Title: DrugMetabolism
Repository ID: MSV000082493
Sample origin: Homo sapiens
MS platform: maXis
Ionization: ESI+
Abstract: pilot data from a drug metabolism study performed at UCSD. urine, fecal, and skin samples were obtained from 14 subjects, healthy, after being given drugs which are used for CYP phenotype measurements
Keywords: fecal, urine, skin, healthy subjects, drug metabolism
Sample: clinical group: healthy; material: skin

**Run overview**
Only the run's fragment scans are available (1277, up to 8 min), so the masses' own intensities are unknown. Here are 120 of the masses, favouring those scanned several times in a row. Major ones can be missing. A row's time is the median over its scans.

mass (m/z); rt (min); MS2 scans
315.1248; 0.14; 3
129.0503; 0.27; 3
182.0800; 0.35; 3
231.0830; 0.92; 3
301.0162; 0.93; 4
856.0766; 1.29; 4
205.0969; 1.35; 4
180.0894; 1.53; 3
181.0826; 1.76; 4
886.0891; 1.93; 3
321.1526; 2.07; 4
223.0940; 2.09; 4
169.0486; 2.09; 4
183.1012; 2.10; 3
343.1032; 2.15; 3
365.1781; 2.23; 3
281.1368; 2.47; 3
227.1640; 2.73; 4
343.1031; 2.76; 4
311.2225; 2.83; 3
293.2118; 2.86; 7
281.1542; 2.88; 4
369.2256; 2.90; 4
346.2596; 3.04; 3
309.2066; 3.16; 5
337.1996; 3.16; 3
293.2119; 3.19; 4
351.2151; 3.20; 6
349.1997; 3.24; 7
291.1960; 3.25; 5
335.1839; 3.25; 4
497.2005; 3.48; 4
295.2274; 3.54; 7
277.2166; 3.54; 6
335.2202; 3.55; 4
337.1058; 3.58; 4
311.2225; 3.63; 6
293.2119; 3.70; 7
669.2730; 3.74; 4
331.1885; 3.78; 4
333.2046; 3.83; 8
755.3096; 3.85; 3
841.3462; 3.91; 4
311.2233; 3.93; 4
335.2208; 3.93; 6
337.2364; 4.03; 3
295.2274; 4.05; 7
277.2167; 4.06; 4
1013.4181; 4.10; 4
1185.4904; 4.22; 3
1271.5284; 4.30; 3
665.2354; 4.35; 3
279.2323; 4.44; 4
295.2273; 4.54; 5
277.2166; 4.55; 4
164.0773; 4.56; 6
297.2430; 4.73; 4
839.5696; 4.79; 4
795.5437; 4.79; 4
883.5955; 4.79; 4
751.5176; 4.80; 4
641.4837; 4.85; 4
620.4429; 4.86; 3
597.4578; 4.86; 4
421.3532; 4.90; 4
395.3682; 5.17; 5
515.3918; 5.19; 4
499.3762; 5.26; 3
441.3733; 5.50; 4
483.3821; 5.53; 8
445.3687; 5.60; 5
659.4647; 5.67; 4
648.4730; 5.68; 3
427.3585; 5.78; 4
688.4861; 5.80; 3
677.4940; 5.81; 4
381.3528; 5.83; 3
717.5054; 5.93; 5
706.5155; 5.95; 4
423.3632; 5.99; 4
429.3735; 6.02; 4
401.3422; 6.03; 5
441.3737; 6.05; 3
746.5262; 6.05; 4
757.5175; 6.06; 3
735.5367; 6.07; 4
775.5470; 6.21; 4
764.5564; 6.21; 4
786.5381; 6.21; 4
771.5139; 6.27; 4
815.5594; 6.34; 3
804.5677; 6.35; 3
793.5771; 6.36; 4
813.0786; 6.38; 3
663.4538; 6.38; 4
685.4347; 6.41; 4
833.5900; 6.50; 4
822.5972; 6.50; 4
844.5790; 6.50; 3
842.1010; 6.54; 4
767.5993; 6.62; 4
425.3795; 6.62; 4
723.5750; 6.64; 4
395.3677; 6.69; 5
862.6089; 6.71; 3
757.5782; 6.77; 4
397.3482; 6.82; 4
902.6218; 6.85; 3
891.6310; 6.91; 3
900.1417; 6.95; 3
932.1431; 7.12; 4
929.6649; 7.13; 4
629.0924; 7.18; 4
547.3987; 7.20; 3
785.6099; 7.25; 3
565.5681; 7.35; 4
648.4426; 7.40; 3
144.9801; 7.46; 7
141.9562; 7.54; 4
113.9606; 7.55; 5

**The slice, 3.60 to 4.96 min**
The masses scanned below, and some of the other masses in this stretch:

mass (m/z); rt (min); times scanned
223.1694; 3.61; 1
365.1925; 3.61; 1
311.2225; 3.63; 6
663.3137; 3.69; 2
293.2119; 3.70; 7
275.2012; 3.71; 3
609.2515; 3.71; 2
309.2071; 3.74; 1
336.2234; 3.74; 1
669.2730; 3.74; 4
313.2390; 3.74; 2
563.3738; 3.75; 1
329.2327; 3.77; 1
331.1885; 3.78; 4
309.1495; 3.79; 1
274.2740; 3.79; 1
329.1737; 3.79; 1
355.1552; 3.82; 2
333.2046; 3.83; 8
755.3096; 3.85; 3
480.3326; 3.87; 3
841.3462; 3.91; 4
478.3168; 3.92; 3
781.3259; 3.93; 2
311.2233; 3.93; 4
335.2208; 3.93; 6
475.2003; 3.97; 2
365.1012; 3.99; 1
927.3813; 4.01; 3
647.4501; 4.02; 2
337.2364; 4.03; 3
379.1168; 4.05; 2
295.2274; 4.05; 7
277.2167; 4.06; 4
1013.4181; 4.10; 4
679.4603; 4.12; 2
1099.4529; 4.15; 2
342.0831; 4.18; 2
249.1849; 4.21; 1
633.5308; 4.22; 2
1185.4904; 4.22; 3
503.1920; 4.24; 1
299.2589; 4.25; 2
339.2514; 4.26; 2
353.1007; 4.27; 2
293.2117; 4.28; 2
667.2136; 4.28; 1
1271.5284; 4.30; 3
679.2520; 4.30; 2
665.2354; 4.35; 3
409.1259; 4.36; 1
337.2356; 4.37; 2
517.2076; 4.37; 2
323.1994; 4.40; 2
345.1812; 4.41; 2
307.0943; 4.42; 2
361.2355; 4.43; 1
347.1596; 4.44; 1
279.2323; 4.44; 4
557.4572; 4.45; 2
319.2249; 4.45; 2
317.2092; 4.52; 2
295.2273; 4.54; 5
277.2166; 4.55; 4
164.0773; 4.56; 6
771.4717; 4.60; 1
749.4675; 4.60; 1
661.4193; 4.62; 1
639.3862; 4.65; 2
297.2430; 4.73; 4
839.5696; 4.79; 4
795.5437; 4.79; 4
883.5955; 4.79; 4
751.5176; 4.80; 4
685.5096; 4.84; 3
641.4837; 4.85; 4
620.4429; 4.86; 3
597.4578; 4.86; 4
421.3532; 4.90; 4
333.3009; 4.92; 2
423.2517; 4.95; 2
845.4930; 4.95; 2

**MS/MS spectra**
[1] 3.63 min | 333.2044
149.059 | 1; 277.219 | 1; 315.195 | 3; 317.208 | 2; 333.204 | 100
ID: Ion formula C18H30NaO4+; adduct and structure open. This ion alone may not settle the call. Estimated probability 0.97.
Fragment ions:
  149.059 = C9H9O2+
  315.195 = C18H28NaO3+ (loss of H2O)
  333.204 = C18H30NaO4+ precursor

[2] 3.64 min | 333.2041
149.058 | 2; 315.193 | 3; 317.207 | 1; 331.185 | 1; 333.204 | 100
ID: Ion formula C18H30NaO4+; adduct and structure open. This ion alone may not settle the call. Estimated probability 0.98.
Fragment ions:
  149.058 = C9H9O2+
  315.193 = C18H28NaO3+ (loss of H2O)
  333.204 = C18H30NaO4+ precursor

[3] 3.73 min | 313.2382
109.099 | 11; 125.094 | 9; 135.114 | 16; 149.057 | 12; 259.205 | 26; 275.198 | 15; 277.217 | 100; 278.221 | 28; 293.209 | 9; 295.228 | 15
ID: C18H33O4+; most likely C18H32O4 as [M+H]+. No structure assigned. Estimated probability 0.79.
Fragment ions:
  109.099 = C8H13+
  125.094 = C8H13O+
  259.205 = C18H27O+ (loss of 3 H2O)
  277.217 = C18H29O2+ (loss of 2 H2O)
  295.228 = C18H31O3+ (loss of H2O)

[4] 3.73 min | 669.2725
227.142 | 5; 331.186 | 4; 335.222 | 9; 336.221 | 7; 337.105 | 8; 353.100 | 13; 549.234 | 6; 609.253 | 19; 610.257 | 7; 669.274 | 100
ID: Losses from the precursor: C2H4O2 to 609.253.

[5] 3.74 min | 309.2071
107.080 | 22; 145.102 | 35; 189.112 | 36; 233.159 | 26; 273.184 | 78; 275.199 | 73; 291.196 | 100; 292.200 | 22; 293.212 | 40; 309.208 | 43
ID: Ion formula C18H29O4+; adduct and structure open. Estimated probability 0.93.
Fragment ions:
  145.102 = C11H13+
  189.112 = C9H17O4+
  273.184 = C18H25O2+ (loss of 2 H2O)
  291.196 = C18H27O3+ (loss of H2O)
  309.208 = C18H29O4+ precursor

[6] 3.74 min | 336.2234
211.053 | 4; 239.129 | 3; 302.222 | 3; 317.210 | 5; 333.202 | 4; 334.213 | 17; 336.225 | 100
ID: Tentative composition C20H31O4+. What was isolated is the M+1 isotope of that ion.

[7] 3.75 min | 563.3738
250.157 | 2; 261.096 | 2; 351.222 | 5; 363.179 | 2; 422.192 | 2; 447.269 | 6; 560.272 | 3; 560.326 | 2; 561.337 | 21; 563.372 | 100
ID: Tentative composition C27H56NaO10+. This ion alone may not settle the call.

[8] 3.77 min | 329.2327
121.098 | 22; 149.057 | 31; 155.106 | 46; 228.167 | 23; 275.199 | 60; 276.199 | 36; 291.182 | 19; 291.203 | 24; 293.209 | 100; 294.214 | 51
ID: Tentative composition C18H33O5+.

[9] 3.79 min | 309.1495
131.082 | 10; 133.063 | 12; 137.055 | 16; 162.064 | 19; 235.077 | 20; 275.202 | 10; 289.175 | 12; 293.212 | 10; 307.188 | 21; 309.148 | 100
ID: Ion formula C20H21O3+; adduct and structure open. This scan alone may not settle the call.

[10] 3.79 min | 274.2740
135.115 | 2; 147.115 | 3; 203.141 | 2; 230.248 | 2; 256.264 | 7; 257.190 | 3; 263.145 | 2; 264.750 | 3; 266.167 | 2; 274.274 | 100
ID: Tentative composition C16H36NO2+.

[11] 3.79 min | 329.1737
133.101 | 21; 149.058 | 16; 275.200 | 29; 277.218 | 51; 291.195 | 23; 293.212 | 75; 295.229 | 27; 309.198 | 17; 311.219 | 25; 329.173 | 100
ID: Small ions: 133.101 C10H13+.

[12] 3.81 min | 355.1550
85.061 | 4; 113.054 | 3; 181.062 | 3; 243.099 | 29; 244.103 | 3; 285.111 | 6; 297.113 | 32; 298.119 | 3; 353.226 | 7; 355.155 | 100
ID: C21H23O5+; most likely C21H22O5 as [M+H]+. No structure assigned. Estimated probability 0.81.
Fragment ions:
  243.099 = C15H15O3+
  285.111 = C17H17O4+ (loss of C4H6O)
  297.113 = C18H17O4+ (loss of C3H6O)
  355.155 = C21H23O5+ precursor

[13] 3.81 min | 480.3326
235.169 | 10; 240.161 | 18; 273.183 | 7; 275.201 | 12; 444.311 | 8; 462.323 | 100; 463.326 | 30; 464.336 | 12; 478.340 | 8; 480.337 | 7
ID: C27H46NO6+; most likely C27H45NO6 as [M+H]+. No structure assigned. Estimated probability 0.74.
Fragment ions:
  235.169 = C15H23O2+
  240.161 = C13H22NO3+
  273.183 = C18H25O2+
  275.201 = C18H27O2+
  444.311 = C27H42NO4+ (loss of 2 H2O)
  462.323 = C27H44NO5+ (loss of H2O)
Chance of each structure for C27H45NO6 [M+H]+:
  CC1CCC2N(C1)CC1C(C(O)CC3(O)C4CC(O)C5CC(O)CCC5(C)C4CC13O)C2(C)O 0.20
  CC(CCC(=O)O)C1CCC2C3C(O)CC4CC(NC(CO)C(=O)O)CCC4(C)C3CCC12C 0.06
  other 0.74

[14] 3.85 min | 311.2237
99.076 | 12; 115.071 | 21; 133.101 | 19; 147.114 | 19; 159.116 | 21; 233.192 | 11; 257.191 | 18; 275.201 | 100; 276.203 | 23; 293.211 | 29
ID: Ion formula C18H31O4+; adduct and structure open. Estimated probability 0.95.
Fragment ions:
  133.101 = C10H13+
  159.116 = C12H15+
  257.191 = C18H25O+ (loss of 3 H2O)
  275.201 = C18H27O2+ (loss of 2 H2O)
  293.211 = C18H29O3+ (loss of H2O)

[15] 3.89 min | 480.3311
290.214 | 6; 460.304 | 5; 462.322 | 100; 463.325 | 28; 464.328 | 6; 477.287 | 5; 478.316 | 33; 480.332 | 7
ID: Tentative composition C27H46NO6+. Estimated probability 0.63.
Fragment ions:
  462.322 = C27H44NO5+ (loss of H2O)
  480.332 = C27H46NO6+ precursor
Chance of each structure for C27H45NO6 [M+H]+:
  CC1CCC2N(C1)CC1C(C(O)CC3(O)C4CC(O)C5CC(O)CCC5(C)C4CC13O)C2(C)O 0.38
  other 0.62

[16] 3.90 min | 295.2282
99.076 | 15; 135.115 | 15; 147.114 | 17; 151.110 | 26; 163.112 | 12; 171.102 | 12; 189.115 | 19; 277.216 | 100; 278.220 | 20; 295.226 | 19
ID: Ion formula C18H31O3+; adduct and structure open. Estimated probability 0.98.
Fragment ions:
  135.115 = C10H15+
  151.110 = C10H15O+
  163.112 = C11H15O+
  171.102 = C9H15O3+
  277.216 = C18H29O2+ (loss of H2O)
  295.226 = C18H31O3+ precursor

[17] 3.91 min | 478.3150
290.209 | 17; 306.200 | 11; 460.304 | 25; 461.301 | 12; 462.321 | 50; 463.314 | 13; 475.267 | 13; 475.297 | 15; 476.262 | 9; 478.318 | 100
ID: Ranked ion formulas (unconfirmed): C27H44NO6+, score 0.66; C25H45NNaO6+, score 0.29. Under C27H44NO6+: assigned ions: 460.304 C27H42NO5+, 290.209 C18H28NO2+. Losses from the precursor: H2O to 460.304.

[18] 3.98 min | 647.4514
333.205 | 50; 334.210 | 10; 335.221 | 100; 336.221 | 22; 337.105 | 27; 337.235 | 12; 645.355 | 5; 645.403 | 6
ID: Ion formula C36H64NaO8+; adduct and structure open. Estimated probability 0.98.

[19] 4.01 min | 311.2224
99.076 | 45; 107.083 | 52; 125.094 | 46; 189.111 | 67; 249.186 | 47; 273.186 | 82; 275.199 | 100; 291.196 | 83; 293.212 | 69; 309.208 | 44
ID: Tentative composition C18H31O4+.

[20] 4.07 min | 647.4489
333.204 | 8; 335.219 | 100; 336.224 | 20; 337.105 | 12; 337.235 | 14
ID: Ion formula C36H64NaO8+; adduct and structure open. Estimated probability 0.98.

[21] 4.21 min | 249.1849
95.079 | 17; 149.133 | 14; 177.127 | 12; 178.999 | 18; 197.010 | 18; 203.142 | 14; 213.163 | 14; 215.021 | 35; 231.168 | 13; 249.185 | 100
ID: Tentative composition C16H25O2+.

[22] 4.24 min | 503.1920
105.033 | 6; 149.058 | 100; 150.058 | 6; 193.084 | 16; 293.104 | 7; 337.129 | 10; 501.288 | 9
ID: C26H31O10+; most likely C26H30O10 as [M+H]+. No structure assigned. Estimated probability 0.96.
Fragment ions:
  105.033 = C7H5O+
  149.058 = C9H9O2+
  193.084 = C11H13O3+
  293.104 = C15H17O6+
  337.129 = C17H21O7+
Chance of each structure for C26H30O10 [M+H]+:
  O=C(CCC(=O)OCCOCCOC(=O)c1ccccc1)OCCOCCOC(=O)c1ccccc1 (in silico) 0.22
  other 0.78

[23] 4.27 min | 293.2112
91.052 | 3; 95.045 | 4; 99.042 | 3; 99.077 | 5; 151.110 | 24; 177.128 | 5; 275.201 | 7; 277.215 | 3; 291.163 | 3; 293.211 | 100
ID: Ion formula C18H29O3+; adduct and structure open. Estimated probability 0.92.
Fragment ions:
  151.110 = C10H15O+
  177.128 = C12H17O+
  275.201 = C18H27O2+ (loss of H2O)
  293.211 = C18H29O3+ precursor
Chance of each structure for C18H28O3 [M+H]+:
  Mueggelone, CCC=CCC1OC1C=CC1CCCCCCCC(=O)O1 0.10
  12,13(S)-EOTrE, CCC=CCC1OC1=CC=CCCCCCCCC(=O)O 0.08
  other 0.82

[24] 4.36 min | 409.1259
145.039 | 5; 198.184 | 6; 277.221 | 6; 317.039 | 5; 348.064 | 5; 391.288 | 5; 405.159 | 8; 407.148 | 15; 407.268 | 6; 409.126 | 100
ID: No confident match or formula.

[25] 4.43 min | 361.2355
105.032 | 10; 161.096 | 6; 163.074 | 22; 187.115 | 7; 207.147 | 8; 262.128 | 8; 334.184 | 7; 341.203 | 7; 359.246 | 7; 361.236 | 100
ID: Tentative composition C22H33O4+. This ion alone may not settle the call.

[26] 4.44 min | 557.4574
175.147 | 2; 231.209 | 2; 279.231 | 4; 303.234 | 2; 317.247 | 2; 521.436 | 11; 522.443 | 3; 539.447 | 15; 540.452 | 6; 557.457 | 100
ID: Ion formula C36H61O4+; adduct and structure open. Estimated probability 0.98. Likely class: Fatty Acyls.
Fragment ions:
  175.147 = C13H19+
  231.209 = C17H27+
  279.231 = C18H31O2+
  317.247 = C21H33O2+
  521.436 = C36H57O2+ (loss of 2 H2O)
  539.447 = C36H59O3+ (loss of H2O)
  557.457 = C36H61O4+ precursor

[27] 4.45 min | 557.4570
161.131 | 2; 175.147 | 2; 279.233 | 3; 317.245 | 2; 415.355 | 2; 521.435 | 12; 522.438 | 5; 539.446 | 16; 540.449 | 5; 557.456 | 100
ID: Ion formula C36H61O4+; adduct and structure open. Estimated probability 0.98.
Fragment ions:
  161.131 = C12H17+
  175.147 = C13H19+
  279.233 = C18H31O2+
  317.245 = C21H33O2+
  415.355 = C28H47O2+
  521.435 = C36H57O2+ (loss of 2 H2O)
  539.446 = C36H59O3+ (loss of H2O)
  557.456 = C36H61O4+ precursor

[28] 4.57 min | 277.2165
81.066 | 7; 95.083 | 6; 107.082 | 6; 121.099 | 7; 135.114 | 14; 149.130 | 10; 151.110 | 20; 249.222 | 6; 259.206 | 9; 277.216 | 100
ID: Ion formula C18H29O2+; adduct and structure open. Estimated probability 1.00.
Fragment ions:
  151.110 = C10H15O+
  249.222 = C17H29O+ (loss of CO)
  259.206 = C18H27O+ (loss of H2O)
  277.216 = C18H29O2+ precursor

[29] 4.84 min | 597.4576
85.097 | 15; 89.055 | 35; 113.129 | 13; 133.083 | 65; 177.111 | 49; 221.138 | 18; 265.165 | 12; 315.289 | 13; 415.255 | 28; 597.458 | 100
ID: C31H65O10+; most likely C31H64O10 as [M+H]+. No structure assigned.

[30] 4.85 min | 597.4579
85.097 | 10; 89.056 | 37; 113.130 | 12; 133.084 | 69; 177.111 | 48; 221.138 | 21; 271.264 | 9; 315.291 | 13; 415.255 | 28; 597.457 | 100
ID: C31H65O10+; most likely C31H64O10 as [M+H]+. No structure assigned.

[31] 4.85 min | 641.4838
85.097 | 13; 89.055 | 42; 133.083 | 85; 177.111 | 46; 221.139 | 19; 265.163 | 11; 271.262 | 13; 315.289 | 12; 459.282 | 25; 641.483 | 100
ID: Tentative composition C33H69O11+. This scan alone may not settle the call.

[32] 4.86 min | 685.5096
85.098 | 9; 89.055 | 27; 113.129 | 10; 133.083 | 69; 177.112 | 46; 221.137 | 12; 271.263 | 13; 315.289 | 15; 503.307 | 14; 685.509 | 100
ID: Ion formula C35H73O12+; adduct and structure open.

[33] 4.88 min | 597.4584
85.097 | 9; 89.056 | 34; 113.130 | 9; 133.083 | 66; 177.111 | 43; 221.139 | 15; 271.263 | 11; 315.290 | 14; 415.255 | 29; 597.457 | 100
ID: C31H65O10+; most likely C31H64O10 as [M+H]+. No structure assigned.

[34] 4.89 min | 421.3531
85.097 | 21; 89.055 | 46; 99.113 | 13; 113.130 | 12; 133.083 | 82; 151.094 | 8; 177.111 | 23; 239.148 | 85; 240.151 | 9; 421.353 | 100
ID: Ion formula C23H49O6+; adduct and structure open. This scan alone may not settle the call.

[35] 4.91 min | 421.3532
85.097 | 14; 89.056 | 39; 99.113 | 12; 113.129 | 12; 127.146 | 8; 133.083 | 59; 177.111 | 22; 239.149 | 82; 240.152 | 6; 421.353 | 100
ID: Ion formula C23H49O6+; adduct and structure open. This scan alone may not settle the call.

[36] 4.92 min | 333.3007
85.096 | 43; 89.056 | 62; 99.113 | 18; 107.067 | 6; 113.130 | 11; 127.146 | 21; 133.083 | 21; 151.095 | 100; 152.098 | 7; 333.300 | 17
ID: Tentative composition C19H41O4+. This scan alone may not settle the call. Some main peaks are unassigned, so the spectrum may be mixed.

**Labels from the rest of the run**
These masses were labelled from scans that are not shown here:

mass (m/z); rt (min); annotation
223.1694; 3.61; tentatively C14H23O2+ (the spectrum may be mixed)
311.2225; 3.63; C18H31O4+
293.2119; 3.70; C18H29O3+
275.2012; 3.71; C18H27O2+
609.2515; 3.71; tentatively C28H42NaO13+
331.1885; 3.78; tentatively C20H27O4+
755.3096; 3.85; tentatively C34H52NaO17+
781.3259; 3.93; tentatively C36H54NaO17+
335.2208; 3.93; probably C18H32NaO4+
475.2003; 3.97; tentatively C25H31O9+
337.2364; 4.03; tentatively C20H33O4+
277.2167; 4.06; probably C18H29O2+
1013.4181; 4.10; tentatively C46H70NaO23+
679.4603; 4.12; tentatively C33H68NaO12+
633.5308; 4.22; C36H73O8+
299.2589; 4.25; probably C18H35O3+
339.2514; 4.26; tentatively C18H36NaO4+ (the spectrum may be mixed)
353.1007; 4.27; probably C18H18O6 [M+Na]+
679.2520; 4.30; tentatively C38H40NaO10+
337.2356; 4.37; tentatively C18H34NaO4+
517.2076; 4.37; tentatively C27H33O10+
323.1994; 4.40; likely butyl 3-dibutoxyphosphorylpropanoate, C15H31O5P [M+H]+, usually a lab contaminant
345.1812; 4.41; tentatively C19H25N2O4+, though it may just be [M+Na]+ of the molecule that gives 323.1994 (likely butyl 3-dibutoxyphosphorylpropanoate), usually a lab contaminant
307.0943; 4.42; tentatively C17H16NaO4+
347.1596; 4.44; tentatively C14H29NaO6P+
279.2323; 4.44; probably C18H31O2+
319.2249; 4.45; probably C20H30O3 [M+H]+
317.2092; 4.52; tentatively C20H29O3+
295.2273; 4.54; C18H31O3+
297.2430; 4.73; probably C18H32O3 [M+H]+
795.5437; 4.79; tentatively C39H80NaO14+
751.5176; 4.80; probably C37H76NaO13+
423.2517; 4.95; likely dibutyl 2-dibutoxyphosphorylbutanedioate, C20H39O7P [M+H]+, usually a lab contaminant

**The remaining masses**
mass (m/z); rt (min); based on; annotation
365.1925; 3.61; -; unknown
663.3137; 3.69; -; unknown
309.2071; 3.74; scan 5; C18H29O4+
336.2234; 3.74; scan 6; perhaps an isotope peak of C20H31O4+
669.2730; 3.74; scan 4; unknown
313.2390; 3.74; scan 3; probably C18H32O4 [M+H]+
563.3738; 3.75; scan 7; tentatively C27H56NaO10+
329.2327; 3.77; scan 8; tentatively C18H33O5+
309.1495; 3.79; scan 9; probably C20H21O3+
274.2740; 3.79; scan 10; tentatively C16H36NO2+
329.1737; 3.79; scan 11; unknown
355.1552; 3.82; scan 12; probably C21H22O5 [M+H]+
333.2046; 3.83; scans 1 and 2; probably C18H30NaO4+
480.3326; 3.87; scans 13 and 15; probably C27H45NO6 [M+H]+
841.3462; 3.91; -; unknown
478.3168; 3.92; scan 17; unknown
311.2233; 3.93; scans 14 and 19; C18H31O4+
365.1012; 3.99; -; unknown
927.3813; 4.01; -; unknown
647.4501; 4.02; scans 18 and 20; C36H64NaO8+
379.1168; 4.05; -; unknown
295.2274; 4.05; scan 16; C18H31O3+
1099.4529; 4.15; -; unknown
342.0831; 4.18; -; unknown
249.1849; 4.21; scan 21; tentatively C16H25O2+
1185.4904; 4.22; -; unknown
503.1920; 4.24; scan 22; probably C26H30O10 [M+H]+
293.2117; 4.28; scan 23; C18H29O3+
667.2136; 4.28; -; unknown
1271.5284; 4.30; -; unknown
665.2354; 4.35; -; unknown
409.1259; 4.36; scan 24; unknown
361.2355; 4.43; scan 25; tentatively C22H33O4+
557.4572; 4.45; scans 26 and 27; C36H61O4+
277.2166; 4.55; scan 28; C18H29O2+
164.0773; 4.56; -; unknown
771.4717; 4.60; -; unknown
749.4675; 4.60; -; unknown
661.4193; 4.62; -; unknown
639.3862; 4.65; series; probably an ethoxylated polymer, in a series 44.026 Da apart in neutral mass
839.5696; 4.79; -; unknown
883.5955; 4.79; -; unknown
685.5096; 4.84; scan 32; probably C35H73O12+
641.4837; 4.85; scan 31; tentatively C33H69O11+
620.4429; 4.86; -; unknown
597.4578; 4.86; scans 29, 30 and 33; probably C31H64O10 [M+H]+
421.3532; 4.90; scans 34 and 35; probably C23H49O6+
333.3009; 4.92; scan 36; tentatively C19H41O4+ (the spectrum may be mixed)
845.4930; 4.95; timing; probably [2M+H]+ of the molecule that gives 423.2517 (likely dibutyl 2-dibutoxyphosphorylbutanedioate), usually a lab contaminant

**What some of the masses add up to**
- At 4.95 min, 2 masses probably come from one molecule, likely dibutyl 2-dibutoxyphosphorylbutanedioate (C20H39O7P), usually a lab contaminant: 423.2517 [M+H]+ and 845.4930 [2M+H]+.